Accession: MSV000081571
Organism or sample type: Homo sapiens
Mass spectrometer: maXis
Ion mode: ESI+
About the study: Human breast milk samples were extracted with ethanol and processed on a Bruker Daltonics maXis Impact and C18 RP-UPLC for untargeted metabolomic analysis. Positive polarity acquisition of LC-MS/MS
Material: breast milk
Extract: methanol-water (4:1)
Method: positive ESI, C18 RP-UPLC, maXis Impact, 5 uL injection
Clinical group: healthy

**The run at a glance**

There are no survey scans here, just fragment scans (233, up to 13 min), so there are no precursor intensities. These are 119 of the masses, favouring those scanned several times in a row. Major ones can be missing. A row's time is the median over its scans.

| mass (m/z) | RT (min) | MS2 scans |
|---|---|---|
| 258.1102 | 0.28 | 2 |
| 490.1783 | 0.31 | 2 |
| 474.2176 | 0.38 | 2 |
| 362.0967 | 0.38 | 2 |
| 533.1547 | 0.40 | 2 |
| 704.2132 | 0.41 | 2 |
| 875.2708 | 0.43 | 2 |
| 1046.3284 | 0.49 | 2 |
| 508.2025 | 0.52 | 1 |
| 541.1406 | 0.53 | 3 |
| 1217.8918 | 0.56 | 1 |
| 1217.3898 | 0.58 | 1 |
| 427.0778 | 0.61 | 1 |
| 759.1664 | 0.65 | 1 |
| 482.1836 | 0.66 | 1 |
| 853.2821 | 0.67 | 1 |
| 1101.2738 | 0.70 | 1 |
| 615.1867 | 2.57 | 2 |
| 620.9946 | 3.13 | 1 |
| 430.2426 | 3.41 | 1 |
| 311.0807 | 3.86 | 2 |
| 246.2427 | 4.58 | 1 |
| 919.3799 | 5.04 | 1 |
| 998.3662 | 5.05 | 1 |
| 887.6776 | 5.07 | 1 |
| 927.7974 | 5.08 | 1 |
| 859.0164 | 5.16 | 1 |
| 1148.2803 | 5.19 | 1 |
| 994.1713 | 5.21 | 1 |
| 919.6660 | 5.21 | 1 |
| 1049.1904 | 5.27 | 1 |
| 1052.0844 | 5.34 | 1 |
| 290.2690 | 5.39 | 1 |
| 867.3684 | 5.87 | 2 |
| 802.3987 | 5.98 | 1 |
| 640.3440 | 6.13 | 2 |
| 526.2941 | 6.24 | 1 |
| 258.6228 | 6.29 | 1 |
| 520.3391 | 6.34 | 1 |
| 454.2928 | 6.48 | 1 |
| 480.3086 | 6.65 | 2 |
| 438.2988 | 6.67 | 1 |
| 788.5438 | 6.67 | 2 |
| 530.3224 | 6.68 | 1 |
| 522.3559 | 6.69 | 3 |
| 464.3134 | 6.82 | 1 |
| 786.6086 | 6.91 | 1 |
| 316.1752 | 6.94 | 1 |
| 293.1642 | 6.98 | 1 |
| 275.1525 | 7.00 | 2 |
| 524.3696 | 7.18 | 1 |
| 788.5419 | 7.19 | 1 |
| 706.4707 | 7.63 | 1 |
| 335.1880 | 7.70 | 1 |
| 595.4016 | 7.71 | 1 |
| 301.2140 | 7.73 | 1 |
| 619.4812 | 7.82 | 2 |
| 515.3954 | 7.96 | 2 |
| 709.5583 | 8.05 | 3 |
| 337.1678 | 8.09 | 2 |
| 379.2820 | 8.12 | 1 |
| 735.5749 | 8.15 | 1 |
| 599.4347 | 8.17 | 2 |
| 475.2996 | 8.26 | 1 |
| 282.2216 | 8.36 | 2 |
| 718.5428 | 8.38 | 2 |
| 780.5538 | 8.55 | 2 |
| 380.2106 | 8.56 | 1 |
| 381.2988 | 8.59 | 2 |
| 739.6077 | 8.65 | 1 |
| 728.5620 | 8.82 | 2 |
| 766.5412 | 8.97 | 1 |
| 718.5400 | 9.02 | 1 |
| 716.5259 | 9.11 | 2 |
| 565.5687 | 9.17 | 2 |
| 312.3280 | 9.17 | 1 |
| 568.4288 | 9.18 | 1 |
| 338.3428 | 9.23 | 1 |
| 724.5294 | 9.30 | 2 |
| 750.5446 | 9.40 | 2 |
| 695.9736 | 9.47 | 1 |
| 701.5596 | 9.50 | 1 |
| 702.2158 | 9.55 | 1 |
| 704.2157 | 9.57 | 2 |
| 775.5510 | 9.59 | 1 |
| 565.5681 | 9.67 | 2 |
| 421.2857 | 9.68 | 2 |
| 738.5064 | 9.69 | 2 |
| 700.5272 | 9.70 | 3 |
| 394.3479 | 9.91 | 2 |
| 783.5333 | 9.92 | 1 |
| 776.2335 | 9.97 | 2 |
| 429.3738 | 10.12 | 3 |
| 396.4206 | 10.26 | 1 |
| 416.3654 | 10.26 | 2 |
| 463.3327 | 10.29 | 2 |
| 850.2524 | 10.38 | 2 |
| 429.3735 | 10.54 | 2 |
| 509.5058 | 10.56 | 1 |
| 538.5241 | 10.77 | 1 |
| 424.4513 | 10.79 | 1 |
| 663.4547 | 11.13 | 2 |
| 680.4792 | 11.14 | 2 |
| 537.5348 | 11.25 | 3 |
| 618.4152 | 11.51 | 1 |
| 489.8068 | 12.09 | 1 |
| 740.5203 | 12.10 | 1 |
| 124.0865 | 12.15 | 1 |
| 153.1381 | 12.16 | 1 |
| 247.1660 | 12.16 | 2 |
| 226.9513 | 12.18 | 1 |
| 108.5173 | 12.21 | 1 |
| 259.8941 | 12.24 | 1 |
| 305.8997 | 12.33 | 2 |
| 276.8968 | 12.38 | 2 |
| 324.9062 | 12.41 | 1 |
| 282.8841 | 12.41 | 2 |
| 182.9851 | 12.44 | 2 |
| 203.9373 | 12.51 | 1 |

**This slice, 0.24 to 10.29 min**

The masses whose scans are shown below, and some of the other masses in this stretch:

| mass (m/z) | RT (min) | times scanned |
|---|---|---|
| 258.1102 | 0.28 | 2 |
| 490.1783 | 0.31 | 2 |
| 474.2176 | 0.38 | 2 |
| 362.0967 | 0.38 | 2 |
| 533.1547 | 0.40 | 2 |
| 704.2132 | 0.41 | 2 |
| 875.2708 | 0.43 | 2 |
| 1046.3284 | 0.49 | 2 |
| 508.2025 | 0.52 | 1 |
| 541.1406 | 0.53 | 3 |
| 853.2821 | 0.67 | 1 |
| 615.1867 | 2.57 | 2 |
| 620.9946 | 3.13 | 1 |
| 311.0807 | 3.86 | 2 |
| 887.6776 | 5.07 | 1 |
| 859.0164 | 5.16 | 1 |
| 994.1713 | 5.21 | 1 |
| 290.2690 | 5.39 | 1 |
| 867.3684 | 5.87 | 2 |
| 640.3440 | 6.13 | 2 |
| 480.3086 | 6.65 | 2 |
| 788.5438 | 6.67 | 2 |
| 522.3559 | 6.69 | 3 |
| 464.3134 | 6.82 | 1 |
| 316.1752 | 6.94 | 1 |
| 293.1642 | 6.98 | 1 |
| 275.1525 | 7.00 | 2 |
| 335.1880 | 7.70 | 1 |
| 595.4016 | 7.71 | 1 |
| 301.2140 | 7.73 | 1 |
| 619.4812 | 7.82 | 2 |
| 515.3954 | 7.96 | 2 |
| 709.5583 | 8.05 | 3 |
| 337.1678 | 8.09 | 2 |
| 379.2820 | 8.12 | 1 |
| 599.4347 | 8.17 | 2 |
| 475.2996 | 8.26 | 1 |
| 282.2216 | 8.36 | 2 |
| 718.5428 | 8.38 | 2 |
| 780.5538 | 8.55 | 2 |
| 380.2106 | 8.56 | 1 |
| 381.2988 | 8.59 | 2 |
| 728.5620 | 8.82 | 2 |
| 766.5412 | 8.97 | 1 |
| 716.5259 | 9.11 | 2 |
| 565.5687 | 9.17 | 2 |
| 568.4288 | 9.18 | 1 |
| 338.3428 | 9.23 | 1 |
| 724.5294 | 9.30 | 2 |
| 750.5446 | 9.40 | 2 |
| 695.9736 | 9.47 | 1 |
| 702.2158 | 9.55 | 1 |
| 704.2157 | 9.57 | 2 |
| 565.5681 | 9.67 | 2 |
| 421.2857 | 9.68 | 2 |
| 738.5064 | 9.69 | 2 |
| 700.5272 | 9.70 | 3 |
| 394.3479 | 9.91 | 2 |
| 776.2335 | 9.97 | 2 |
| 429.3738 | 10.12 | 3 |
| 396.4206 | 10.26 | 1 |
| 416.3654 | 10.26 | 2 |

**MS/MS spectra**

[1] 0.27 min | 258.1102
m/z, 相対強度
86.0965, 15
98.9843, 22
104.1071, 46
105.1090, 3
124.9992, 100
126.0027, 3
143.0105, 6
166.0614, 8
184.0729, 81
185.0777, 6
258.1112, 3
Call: Putatively Glycero-3-phosphocholine (C8H20NO6P, [M+H]+): C[N+](C)(C)CCOP(=O)([O-])OCC(O)CO. (Glycerophospholipids)

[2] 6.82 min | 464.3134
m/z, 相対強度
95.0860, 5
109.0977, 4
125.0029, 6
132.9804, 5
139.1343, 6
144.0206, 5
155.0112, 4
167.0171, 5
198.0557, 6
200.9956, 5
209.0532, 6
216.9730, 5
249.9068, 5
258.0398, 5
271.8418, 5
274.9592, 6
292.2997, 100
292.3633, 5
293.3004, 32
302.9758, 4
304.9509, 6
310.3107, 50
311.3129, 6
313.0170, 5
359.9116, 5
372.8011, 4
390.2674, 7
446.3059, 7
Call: A weak lead: LPE O-18:2, C23H46NO6P, [M+H]+. A better scan would help confirm this.

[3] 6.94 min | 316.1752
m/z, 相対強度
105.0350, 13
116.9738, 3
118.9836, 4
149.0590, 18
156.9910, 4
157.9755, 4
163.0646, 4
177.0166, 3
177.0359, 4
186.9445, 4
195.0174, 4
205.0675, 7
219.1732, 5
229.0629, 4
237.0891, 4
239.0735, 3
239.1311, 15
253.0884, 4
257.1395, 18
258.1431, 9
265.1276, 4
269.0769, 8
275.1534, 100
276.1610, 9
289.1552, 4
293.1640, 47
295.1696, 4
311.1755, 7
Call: Best ion formula, uncertain: C15H26NO6+. This spectrum alone may not be enough to confirm it. Some main peaks are unassigned, so the spectrum may be mixed.

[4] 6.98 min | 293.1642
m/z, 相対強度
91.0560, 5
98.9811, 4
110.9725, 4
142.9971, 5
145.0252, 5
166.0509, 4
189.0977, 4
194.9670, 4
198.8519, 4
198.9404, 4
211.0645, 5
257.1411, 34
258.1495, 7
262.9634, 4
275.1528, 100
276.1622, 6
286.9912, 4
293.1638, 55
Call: Losses from the precursor: H2O to 275.1528. Formula: undetermined. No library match.

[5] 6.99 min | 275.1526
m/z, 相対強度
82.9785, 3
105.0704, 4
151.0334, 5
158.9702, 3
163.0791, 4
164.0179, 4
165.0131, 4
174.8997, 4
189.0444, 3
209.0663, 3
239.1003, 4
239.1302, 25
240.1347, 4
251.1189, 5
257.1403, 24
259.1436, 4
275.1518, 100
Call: Losses from the precursor: 2 H2O to 239.1302. By mass alone: 105.0704 C8H9+. Formula: undetermined. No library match.

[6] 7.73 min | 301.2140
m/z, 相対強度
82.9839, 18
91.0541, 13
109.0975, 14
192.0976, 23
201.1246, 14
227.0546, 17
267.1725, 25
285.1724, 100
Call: Best ion formula, uncertain: C18H30NaO2+. A better scan would help confirm this. Some main peaks are unassigned, so the spectrum may be mixed.

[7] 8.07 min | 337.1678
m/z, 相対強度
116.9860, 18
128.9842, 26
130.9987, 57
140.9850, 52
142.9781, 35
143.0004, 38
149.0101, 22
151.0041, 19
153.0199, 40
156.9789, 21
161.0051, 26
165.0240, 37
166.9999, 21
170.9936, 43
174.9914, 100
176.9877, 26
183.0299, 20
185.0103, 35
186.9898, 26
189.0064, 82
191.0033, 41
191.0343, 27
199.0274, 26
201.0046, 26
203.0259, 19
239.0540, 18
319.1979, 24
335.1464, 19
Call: Likely metal adduct ion.

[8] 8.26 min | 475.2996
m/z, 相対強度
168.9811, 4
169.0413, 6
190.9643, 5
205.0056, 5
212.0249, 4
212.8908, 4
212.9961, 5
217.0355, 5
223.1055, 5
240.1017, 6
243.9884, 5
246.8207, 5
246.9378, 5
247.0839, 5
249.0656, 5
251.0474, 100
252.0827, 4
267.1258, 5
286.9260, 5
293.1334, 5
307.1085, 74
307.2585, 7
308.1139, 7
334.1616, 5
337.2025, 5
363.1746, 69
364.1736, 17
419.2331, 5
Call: [M+H]+ of C28H43O4P; best candidate, uncertain: bis(2,4-ditert-butylphenyl) hydrogen phosphate, CC(C)(C)c1ccc(OP(=O)(O)Oc2ccc(C(C)(C)C)cc2C(C)(C)C)c(C(C)(C)C)c1. Class: Organic phosphoric acids and derivatives. A better scan would help confirm this.
Structure candidates for C28H43O4P [M+H]+, most likely first:
bis(2,4-ditert-butylphenyl) hydrogen phosphate, CC(C)(C)c1ccc(OP(=O)(O)Oc2ccc(C(C)(C)C)cc2C(C)(C)C)c(C(C)(C)C)c1, p=0.51
other, p=0.49

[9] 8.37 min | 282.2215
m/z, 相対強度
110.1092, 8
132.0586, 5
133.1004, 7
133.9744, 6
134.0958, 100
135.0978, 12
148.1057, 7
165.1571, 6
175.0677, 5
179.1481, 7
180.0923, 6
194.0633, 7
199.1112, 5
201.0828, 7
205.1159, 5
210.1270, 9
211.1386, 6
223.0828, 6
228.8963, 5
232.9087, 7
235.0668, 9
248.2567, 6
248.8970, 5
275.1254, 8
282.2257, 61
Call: Tentative formulas, best first: C20H28N+, score 0.69. The first would be C20H27N as [M+H]+. If C20H28N+: assigned product ions: 210.1270 C15H16N+, 134.0958 C9H12N+. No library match.

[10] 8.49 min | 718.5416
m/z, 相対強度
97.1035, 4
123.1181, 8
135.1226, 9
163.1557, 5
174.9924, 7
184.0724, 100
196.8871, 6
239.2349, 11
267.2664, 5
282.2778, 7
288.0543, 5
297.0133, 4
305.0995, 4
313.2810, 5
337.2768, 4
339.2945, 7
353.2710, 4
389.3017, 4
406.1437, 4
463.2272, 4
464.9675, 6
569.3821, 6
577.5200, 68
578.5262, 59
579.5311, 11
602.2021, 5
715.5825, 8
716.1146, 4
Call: Losses from the precursor: C2H8NO4P to 577.5200. The ion is C39H77NO8P+. Class: Glycerophospholipids. A better scan would help confirm this.

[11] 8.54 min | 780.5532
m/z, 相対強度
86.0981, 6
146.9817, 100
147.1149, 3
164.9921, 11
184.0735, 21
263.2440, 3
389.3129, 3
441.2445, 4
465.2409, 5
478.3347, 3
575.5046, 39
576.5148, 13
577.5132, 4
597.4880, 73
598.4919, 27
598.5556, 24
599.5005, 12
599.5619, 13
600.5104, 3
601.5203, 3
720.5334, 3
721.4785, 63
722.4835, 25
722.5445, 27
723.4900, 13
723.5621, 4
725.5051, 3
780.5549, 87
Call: Losses from the precursor: C3H9N to 721.4785. A weak lead: PC 34:2, C42H80NO8P, [M+Na]+.

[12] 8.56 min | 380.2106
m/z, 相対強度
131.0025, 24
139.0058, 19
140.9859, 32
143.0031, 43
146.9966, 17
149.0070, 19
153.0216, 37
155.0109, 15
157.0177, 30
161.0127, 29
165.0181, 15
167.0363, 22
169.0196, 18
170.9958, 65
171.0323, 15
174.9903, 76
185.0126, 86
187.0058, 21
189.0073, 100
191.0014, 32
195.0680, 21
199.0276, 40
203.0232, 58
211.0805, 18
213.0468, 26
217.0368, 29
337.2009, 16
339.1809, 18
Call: Likely metal adduct ion.

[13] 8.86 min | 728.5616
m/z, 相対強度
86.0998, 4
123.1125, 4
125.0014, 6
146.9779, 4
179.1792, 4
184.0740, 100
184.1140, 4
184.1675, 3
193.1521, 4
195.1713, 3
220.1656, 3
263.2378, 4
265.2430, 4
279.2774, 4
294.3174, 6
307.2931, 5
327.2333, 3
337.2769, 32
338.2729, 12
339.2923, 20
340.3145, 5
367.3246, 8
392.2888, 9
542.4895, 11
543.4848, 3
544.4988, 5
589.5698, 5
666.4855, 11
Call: Best ion formula, uncertain: C41H79NO7P+. A better scan would help confirm this.

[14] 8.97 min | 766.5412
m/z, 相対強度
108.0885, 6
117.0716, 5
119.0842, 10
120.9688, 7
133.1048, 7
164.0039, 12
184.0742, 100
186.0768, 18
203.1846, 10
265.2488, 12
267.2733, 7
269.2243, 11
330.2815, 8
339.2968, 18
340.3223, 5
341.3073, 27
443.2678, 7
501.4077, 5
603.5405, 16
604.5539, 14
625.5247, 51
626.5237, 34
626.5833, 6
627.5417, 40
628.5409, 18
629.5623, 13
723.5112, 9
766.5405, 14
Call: Best ion formula, uncertain: C43H77NO8P+.

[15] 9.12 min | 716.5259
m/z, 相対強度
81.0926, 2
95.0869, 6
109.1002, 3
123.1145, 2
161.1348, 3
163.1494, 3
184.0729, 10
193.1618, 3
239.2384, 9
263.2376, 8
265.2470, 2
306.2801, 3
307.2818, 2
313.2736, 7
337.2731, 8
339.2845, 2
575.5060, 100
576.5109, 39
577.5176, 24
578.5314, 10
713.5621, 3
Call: Losses from the precursor: C2H8NO4P to 575.5060. The ion is C39H75NO8P+.

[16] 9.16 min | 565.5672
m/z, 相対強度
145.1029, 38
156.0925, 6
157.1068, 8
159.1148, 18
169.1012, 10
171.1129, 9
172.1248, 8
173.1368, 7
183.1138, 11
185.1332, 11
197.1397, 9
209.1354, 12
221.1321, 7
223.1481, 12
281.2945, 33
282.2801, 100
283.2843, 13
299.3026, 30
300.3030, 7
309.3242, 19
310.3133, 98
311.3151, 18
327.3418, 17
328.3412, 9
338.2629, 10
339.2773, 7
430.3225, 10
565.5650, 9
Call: Assigned product ions: 282.2801 C18H36NO+, 281.2945 C18H37N2+. Best ion formula, uncertain: C36H73N2O2+.

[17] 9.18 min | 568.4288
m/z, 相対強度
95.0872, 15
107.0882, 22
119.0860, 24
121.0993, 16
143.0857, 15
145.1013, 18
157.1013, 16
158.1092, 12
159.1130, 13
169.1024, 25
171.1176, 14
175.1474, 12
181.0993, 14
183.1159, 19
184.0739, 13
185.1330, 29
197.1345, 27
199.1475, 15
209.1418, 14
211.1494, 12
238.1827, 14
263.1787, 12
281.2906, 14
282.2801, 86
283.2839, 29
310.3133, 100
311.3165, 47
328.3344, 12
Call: By mass alone: 157.1013 C12H13+, 145.1013 C11H13+, 143.0857 C11H11+, 119.0860 C9H11+. Formula: undetermined. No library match.

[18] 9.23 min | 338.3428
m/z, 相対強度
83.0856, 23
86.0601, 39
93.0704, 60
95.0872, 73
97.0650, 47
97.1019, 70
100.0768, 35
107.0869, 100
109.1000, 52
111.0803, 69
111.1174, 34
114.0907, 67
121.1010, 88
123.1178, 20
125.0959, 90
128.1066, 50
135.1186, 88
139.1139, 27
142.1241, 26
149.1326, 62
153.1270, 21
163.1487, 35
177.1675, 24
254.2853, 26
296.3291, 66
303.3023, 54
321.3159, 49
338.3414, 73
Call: Losses from the precursor: NH3 to 321.3159. Best ion formula, uncertain: C22H44NO+.

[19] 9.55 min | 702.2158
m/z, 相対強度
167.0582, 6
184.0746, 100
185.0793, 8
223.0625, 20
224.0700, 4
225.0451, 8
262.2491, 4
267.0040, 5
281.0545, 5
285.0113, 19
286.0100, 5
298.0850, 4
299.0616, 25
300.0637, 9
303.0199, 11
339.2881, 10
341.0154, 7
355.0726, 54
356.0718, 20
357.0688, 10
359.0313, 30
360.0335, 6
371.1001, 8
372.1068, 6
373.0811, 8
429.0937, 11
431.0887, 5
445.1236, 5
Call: Likely siloxane background ion.

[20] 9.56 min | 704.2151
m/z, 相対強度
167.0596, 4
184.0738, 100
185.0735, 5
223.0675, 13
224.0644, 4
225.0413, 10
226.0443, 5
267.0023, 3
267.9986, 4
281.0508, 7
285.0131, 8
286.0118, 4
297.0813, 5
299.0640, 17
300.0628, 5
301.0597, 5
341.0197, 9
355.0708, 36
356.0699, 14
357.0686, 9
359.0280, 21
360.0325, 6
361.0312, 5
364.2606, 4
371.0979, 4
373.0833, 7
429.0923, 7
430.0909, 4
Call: Likely siloxane background ion.

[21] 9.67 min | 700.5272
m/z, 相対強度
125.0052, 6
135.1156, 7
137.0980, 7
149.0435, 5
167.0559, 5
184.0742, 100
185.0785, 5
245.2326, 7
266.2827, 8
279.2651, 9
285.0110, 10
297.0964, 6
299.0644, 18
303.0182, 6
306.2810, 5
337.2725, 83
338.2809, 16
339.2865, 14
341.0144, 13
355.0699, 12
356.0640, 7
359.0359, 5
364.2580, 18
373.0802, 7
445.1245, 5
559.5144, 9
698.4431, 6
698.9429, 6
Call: The ion is C39H75NO7P+. A better scan would help confirm this.

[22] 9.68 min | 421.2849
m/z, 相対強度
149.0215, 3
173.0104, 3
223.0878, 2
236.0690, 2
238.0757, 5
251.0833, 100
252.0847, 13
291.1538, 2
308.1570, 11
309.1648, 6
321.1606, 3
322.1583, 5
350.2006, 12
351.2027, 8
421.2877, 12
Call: Best ion formula, uncertain: C27H37N2O2+. A better scan would help confirm this.

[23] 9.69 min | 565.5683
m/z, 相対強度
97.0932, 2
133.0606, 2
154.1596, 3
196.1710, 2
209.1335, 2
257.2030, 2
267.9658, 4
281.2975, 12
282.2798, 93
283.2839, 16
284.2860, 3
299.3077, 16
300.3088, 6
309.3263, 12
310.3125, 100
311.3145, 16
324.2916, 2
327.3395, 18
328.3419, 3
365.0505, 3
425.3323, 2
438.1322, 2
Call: The ion is C36H73N2O2+. A better scan would help confirm this.

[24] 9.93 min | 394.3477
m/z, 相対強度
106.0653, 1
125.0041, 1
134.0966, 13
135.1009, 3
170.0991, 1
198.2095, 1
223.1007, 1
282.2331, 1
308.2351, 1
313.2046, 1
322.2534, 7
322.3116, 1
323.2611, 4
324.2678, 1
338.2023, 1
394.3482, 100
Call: Fragments: 322.2534 C23H32N+, 134.0966 C9H12N+. [M+H]+ of C28H43N; best candidate, uncertain: DODPA, CC(C)(C)CC(C)(C)c1ccc(Nc2ccc(C(C)(C)CC(C)(C)C)cc2)cc1. Class: Benzene and substituted derivatives.
Structure candidates for C28H43N [M+H]+, most likely first:
DODPA, CC(C)(C)CC(C)(C)c1ccc(Nc2ccc(C(C)(C)CC(C)(C)C)cc2)cc1, p=0.69
CCCCCC(C)(C)c1ccc(Nc2ccc(C(C)(C)CCCCC)cc2)cc1, p=0.12
CCC(C)(C)C(C)(C)c1ccc(Nc2ccc(C(C)(C)C(C)(C)CC)cc2)cc1, p=0.04
other, p=0.15

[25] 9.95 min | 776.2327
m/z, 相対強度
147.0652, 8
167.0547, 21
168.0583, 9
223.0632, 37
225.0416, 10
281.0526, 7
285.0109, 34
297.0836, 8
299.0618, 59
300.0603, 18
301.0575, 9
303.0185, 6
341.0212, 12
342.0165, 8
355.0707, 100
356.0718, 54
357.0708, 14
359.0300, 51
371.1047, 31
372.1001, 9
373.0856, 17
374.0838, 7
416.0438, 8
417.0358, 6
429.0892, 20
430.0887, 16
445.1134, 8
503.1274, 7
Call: Likely siloxane background ion.

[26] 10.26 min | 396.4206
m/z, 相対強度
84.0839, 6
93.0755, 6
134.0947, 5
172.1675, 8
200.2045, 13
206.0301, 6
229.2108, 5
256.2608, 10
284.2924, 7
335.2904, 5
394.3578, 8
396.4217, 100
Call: The ion is C26H54NO+. A better scan would help confirm this.

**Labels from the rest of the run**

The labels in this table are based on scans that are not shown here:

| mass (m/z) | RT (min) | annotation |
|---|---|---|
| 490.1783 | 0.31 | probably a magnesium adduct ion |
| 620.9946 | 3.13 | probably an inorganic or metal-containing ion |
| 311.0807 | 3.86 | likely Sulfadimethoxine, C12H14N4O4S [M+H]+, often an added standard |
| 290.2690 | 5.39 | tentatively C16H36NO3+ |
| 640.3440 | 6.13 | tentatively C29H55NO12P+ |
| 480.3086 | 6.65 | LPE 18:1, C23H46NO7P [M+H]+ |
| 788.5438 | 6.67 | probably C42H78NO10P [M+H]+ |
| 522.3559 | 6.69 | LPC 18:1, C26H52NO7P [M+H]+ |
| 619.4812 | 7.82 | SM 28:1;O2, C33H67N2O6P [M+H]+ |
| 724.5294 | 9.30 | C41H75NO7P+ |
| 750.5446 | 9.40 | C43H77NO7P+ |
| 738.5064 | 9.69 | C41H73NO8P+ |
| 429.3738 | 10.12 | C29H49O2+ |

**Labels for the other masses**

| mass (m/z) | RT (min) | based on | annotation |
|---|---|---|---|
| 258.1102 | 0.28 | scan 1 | putatively Glycero-3-phosphocholine, C8H20NO6P [M+H]+ |
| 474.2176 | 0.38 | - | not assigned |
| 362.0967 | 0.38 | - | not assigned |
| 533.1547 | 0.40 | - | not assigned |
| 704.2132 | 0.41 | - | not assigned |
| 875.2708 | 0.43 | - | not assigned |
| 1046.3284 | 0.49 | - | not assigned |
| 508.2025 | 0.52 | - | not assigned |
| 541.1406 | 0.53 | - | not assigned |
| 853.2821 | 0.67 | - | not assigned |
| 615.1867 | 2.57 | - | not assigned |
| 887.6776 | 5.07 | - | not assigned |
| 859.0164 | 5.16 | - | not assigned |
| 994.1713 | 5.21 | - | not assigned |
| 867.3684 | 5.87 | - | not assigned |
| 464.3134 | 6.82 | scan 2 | tentatively LPE O-18:2, C23H46NO6P [M+H]+ |
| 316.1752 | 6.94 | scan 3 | tentatively C15H26NO6+ (the spectrum may be mixed) |
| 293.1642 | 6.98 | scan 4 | not assigned |
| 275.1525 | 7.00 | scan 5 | not assigned |
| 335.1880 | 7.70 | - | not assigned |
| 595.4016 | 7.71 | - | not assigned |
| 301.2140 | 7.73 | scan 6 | tentatively C18H30NaO2+ (the spectrum may be mixed) |
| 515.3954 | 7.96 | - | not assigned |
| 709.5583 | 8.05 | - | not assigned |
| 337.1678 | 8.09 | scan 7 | probably a metal adduct ion |
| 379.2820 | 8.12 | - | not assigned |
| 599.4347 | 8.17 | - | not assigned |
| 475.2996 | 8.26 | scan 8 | tentatively bis(2,4-ditert-butylphenyl) hydrogen phosphate, C28H43O4P [M+H]+, usually a lab contaminant |
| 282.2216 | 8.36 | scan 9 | not assigned |
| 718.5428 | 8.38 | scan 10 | probably C39H77NO8P+ |
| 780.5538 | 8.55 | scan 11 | tentatively PC 34:2, C42H80NO8P [M+Na]+ |
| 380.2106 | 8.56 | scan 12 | probably a metal adduct ion |
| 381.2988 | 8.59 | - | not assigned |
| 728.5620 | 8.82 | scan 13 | tentatively C41H79NO7P+ |
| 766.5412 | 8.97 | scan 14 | tentatively C43H77NO8P+ |
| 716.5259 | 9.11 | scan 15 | probably C39H75NO8P+ |
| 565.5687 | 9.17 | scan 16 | tentatively C36H73N2O2+ |
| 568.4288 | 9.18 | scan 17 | not assigned |
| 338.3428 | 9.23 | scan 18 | tentatively C22H44NO+ |
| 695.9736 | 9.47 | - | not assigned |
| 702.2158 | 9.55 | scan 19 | probably a siloxane background ion |
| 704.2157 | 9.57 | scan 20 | probably a siloxane background ion |
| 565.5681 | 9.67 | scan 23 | probably C36H73N2O2+ |
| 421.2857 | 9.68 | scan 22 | tentatively C27H37N2O2+ |
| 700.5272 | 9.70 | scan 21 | probably C39H75NO7P+ |
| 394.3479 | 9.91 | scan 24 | tentatively DODPA, C28H43N [M+H]+, usually a lab contaminant |
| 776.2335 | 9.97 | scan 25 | probably a siloxane background ion |
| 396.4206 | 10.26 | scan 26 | probably C26H54NO+ |
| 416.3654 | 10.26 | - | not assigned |